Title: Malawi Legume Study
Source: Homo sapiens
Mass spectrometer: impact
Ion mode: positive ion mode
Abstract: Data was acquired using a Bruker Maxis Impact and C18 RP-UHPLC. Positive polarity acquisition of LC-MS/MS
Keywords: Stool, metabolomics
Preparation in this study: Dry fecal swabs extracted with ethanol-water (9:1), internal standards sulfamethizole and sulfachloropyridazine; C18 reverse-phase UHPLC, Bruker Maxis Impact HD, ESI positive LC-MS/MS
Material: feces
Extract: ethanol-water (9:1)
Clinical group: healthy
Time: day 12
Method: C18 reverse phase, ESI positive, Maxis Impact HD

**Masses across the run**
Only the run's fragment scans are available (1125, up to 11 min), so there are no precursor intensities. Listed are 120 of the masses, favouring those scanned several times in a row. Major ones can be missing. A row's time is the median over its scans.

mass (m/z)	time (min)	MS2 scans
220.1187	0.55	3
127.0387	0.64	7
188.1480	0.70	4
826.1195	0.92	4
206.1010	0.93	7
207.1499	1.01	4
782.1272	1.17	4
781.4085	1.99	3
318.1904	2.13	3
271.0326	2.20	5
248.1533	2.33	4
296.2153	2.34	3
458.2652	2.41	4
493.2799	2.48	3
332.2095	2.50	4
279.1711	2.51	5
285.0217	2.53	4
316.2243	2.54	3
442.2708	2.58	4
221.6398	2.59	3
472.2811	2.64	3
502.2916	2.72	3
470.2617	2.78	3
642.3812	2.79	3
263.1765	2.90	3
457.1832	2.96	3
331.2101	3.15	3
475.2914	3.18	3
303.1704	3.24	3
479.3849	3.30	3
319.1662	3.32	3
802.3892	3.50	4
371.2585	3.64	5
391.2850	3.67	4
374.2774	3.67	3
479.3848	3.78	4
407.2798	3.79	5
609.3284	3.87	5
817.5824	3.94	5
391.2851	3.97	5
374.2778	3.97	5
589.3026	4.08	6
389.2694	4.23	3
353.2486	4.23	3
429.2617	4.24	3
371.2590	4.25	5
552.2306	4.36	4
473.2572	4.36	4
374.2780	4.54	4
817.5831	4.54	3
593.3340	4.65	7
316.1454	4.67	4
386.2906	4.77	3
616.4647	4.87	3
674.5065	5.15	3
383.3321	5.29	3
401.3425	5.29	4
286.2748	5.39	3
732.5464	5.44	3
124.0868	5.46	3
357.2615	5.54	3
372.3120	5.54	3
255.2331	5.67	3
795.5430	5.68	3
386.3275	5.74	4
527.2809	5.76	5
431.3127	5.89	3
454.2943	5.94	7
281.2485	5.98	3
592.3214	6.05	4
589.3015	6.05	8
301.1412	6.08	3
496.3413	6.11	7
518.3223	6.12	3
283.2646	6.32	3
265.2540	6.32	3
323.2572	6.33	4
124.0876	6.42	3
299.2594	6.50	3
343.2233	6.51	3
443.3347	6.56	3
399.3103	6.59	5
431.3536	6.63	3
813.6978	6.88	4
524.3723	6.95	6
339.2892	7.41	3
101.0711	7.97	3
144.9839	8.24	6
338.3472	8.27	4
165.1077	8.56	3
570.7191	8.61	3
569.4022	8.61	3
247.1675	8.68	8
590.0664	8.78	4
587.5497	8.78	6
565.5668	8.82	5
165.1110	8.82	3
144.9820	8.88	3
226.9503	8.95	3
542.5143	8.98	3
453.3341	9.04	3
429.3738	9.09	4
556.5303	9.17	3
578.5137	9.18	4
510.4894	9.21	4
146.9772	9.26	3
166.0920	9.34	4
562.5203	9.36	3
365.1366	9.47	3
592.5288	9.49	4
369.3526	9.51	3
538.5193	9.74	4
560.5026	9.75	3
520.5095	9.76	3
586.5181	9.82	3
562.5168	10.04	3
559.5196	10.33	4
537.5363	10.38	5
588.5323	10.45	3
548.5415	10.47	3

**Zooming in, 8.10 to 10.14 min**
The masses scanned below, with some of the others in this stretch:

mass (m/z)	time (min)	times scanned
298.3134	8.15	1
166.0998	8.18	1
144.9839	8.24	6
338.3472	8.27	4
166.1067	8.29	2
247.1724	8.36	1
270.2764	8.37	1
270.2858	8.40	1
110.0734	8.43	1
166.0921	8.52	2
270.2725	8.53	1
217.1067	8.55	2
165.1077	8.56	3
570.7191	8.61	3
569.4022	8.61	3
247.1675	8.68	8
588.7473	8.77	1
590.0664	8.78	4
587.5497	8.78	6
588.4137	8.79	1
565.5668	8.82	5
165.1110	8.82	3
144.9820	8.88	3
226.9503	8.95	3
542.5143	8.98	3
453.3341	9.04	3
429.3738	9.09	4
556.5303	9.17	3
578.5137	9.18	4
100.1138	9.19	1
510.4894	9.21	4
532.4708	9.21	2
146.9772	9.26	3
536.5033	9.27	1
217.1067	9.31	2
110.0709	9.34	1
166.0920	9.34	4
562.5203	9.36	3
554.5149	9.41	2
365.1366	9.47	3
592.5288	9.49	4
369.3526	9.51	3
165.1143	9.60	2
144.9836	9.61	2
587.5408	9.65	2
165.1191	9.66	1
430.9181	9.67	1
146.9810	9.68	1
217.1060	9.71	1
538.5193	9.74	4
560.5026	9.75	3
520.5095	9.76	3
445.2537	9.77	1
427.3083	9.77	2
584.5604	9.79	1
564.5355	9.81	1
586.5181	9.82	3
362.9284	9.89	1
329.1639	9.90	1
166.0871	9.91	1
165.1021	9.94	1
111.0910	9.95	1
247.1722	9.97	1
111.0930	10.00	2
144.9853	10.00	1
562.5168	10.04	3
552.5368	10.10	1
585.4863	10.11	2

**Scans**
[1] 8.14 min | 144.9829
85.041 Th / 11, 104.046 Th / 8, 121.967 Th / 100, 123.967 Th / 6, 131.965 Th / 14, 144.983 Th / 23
Ion formula probably C5H2N2NaS+. This scan alone may not settle the call. Some main peaks are unassigned, so the spectrum may be mixed.

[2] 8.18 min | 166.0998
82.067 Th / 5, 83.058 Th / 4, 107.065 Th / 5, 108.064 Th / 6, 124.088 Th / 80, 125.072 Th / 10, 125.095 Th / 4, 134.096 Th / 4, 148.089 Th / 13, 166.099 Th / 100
Likely formula C8H11N3O ([M+H]+, ion C8H12N3O+).
Ranked candidates for C8H11N3O [M+H]+: CC(=O)Nc1ccc(C)c(N)n1 (in silico): 8%; N-(2,4-diaminophenyl)acetamide, CC(=O)Nc1ccc(N)cc1N: 8%; CC(=O)Nc1nc(N)ccc1C (in silico): 4%; CC(=O)Nc1cc(C)cc(N)n1 (in silico): 4%; something else: 76%
Peaks: 82.067 C5H8N+ loss of C3H4N2O; 124.088 C6H10N3+ loss of C2H2O; 125.072 C6H9N2O+ loss of C2H3N; 148.089 C8H10N3+ loss of H2O; 166.099 C8H12N3O+ precursor

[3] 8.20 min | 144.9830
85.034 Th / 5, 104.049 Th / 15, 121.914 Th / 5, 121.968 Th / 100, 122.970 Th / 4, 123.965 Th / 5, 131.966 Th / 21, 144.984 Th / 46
Ion formula probably C2H7ClO3P+. This scan alone may not settle the call. Some main peaks are unassigned, so the spectrum may be mixed.

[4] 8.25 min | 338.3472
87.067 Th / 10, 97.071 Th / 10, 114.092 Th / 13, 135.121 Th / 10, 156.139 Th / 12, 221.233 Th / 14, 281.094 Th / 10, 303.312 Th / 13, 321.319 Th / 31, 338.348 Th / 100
Precursor loses NH3 to 321.319.

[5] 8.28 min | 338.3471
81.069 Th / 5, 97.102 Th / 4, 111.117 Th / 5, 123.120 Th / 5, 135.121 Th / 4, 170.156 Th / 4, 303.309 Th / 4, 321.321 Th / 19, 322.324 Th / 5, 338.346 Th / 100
Precursor loses NH3 to 321.321, H2O + NH3 to 303.309. By mass alone: 111.117 C8H15+, 97.102 C7H13+.

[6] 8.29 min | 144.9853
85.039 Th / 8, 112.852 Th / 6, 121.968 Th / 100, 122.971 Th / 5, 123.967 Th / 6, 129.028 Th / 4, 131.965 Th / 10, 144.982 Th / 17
Reads as inorganic or metal-containing ion. This scan alone may not settle the call.

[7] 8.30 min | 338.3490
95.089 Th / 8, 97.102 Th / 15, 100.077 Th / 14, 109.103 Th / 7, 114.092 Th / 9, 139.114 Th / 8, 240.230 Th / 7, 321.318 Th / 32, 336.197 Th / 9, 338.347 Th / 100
By mass alone: 97.102 C7H13+.

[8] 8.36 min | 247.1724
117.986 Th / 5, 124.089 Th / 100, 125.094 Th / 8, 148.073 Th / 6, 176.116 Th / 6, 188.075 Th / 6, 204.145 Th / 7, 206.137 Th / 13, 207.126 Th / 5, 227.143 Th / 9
Ion formula probably C16H23O2+. This scan alone may not settle the call.

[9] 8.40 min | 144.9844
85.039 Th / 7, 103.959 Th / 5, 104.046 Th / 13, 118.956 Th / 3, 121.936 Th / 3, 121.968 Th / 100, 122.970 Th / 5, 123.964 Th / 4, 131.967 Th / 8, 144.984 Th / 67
Ion formula probably C5H2N2NaS+. This scan alone may not settle the call. Some main peaks are unassigned, so the spectrum may be mixed.

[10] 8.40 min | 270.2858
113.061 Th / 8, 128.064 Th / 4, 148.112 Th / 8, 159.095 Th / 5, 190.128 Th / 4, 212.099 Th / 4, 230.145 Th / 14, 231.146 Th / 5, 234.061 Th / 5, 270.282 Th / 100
No confident match or formula.

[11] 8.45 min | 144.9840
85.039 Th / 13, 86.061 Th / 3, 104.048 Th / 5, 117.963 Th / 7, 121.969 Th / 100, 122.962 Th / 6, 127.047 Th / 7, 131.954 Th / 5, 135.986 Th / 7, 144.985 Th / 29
Ion formula probably C5H2N2NaS+. This scan alone may not settle the call. Some main peaks are unassigned, so the spectrum may be mixed.

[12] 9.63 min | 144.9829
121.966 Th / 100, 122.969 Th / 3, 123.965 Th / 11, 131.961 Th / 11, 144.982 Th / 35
Ion formula probably C5H2N2NaS+. This scan alone may not settle the call. Some main peaks are unassigned, so the spectrum may be mixed.

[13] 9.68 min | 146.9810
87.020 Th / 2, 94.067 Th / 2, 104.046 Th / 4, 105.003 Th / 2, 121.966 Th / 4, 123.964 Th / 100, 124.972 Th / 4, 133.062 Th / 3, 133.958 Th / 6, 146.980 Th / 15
Reads as inorganic or metal-containing ion.

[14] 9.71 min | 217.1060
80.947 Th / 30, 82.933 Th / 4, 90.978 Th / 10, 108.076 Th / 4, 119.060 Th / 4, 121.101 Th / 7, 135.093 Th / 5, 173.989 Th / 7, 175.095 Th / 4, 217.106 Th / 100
Reads as inorganic or metal-containing ion. This scan alone may not settle the call.

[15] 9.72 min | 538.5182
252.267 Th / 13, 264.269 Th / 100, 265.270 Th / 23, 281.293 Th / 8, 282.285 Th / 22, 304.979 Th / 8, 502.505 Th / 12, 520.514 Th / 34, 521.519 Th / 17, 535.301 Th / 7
Likely the lipid Cer 34:1;O2 (C34H67NO3, [M+H]+). This scan alone may not settle the call.
Peaks: 252.267 C17H34N+; 264.269 C18H34N+; 520.514 C34H66NO2+ loss of H2O

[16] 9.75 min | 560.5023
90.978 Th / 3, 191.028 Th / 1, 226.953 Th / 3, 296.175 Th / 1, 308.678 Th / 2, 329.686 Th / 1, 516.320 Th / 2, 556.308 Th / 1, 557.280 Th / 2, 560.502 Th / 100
Appears at about the same time as scan 15, and together they fit one molecule, C34H67NO3, as [M+H]+ there and [M+Na]+ here. Going by this scan only: Ion formula probably C36H66NO3+. This scan alone may not settle the call.

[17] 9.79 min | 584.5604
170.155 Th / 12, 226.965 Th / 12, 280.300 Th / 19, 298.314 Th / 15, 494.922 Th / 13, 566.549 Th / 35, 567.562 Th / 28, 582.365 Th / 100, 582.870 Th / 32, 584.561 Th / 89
Ion formula C36H74NO4+; adduct and structure open. This scan alone may not settle the call.

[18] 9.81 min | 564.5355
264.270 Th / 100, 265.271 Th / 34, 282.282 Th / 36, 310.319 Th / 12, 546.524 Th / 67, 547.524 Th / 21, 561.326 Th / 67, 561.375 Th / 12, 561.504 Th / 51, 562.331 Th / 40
Fragments are those of a ceramide. Mass fits Cer 18:1;O2/18:1, C36H69NO3, as [M+H]+.
Peaks: 264.270 C18H34N+; 282.282 C18H36NO+; 546.524 C36H68NO2+ loss of H2O

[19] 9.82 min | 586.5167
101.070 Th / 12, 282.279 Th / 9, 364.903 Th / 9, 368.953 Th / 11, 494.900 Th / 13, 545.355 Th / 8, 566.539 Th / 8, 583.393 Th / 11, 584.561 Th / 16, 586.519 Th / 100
Elutes with scan 18, and together they fit one molecule, C36H69NO3, as [M+H]+ there and [M+Na]+ here. The ion is then C36H69NNaO3+.

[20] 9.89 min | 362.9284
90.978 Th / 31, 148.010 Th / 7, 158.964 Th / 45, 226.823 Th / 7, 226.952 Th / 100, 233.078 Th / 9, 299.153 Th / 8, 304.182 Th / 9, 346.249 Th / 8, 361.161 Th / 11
Reads as salt cluster ion.

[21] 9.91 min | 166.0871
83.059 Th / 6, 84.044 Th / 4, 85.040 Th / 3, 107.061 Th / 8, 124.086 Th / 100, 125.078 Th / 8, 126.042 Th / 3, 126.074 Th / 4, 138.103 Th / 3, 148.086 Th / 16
Ion formula probably C9H12NO2+. This scan alone may not settle the call.

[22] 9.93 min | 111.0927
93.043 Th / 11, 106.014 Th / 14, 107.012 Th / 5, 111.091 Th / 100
Ion formula probably C6H11N2+. This scan alone may not settle the call.

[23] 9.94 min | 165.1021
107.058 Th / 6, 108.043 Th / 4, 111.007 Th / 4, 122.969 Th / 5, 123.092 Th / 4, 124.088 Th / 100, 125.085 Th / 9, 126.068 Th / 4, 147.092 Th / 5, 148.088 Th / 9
Formula candidates: C9H13N2O+, score 0.86. The first would be C9H12N2O as [M+H]+. Assuming C9H13N2O+: fragment formulas: 147.092 C9H11N2+, 123.092 C7H11N2+.

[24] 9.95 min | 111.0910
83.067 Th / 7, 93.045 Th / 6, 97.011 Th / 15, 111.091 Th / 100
Ion formula probably C6H11N2+. This scan alone may not settle the call.

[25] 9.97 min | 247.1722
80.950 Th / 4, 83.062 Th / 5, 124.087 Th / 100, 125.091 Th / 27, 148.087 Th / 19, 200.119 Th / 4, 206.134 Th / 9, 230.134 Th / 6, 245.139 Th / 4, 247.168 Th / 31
Ion formula probably C16H23O2+. This scan alone may not settle the call. Some main peaks are unassigned, so the spectrum may be mixed.

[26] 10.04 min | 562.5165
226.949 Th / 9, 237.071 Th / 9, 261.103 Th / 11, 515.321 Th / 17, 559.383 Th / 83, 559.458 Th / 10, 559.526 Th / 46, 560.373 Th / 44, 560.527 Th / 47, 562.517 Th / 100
Ion formula probably C36H68NO3+. This scan alone may not settle the call.

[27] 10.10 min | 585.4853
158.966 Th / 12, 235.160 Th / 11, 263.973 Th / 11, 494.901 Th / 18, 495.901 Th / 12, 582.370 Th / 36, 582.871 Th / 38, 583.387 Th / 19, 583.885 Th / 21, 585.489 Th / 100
Ion formula C36H66NaO4+; adduct and structure open. This scan alone may not settle the call. Some main peaks are unassigned, so the spectrum may be mixed.

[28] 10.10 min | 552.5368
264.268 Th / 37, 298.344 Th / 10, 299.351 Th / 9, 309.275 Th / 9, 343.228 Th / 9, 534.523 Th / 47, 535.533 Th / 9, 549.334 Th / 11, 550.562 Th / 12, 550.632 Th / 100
Ion formula probably C35H70NO3+.

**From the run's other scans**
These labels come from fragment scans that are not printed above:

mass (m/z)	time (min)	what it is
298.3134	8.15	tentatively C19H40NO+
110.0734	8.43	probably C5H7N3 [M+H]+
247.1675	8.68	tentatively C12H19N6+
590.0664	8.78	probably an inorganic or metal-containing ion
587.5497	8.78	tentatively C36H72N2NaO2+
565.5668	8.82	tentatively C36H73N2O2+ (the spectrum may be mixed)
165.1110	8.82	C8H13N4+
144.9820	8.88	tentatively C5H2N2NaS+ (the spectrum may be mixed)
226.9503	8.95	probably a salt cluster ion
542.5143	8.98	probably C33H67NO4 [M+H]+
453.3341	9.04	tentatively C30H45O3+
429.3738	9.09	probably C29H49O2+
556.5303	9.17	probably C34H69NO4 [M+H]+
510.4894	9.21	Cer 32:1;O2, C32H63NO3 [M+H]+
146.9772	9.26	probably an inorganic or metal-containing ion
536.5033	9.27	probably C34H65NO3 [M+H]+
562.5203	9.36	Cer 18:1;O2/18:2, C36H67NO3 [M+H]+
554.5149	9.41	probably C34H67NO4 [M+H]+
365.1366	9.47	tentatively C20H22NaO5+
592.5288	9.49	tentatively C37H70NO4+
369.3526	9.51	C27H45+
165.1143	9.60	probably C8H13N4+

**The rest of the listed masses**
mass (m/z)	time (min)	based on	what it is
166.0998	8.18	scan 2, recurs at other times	probably C8H11N3O [M+H]+ (perhaps background, or a peak's tail)
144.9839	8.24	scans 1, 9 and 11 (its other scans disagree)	tentatively C5H2N2NaS+ (the spectrum may be mixed)
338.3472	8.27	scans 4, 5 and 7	unknown
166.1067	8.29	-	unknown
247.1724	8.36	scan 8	tentatively C16H23O2+
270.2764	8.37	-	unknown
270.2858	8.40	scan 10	unknown
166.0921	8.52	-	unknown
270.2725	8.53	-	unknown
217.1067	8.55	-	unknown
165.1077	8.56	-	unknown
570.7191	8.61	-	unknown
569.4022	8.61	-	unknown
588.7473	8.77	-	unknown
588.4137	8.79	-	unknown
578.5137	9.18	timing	probably [M+Na]+ of the molecule that gives 556.5303 (C34H69NO4)
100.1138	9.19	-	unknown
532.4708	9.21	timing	probably [M+Na]+ of the molecule that gives 510.4894 (Cer 32:1;O2)
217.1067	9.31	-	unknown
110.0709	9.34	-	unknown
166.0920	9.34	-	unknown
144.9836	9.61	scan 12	tentatively C5H2N2NaS+ (the spectrum may be mixed)
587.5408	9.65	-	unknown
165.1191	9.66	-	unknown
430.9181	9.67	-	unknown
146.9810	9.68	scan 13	probably an inorganic or metal-containing ion
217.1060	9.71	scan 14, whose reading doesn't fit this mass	unknown
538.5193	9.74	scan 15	likely Cer 34:1;O2, C34H67NO3 [M+H]+
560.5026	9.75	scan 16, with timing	tentatively C36H66NO3+, though it may just be [M+Na]+ of the molecule that gives 538.5193 (likely Cer 34:1;O2)
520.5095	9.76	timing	probably [M+H-H2O]+ of the molecule that gives 538.5193 (likely Cer 34:1;O2)
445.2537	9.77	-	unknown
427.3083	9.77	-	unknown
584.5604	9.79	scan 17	probably C36H74NO4+
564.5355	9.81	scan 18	Cer 18:1;O2/18:1, C36H69NO3 [M+H]+
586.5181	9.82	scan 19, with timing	probably [M+Na]+ of the molecule that gives 564.5355 (Cer 18:1;O2/18:1)
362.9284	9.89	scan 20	probably a salt cluster ion
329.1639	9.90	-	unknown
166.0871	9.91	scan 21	tentatively C9H12NO2+
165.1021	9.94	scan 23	unknown
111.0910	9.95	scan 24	tentatively C6H11N2+
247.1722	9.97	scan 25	tentatively C16H23O2+ (the spectrum may be mixed)
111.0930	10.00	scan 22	tentatively C6H11N2+
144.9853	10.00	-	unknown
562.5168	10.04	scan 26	tentatively C36H68NO3+
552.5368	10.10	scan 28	tentatively C35H70NO3+
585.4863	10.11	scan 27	probably C36H66NaO4+ (the spectrum may be mixed)

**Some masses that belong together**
- At 9.17 min, 2 masses probably come from one molecule, C34H69NO4: 556.5303 [M+H]+ and 578.5137 [M+Na]+.
- At 9.21 min, 2 masses probably come from one molecule, Cer 32:1;O2 (C32H63NO3): 510.4894 [M+H]+ and 532.4708 [M+Na]+.
- At 9.74 min, 2 masses probably come from one molecule, likely Cer 34:1;O2 (C34H67NO3): 538.5193 [M+H]+ and 520.5095 [M+H-H2O]+.
- At 9.81 min, 2 masses probably come from one molecule, Cer 18:1;O2/18:1 (C36H69NO3): 564.5355 [M+H]+ and 586.5181 [M+Na]+.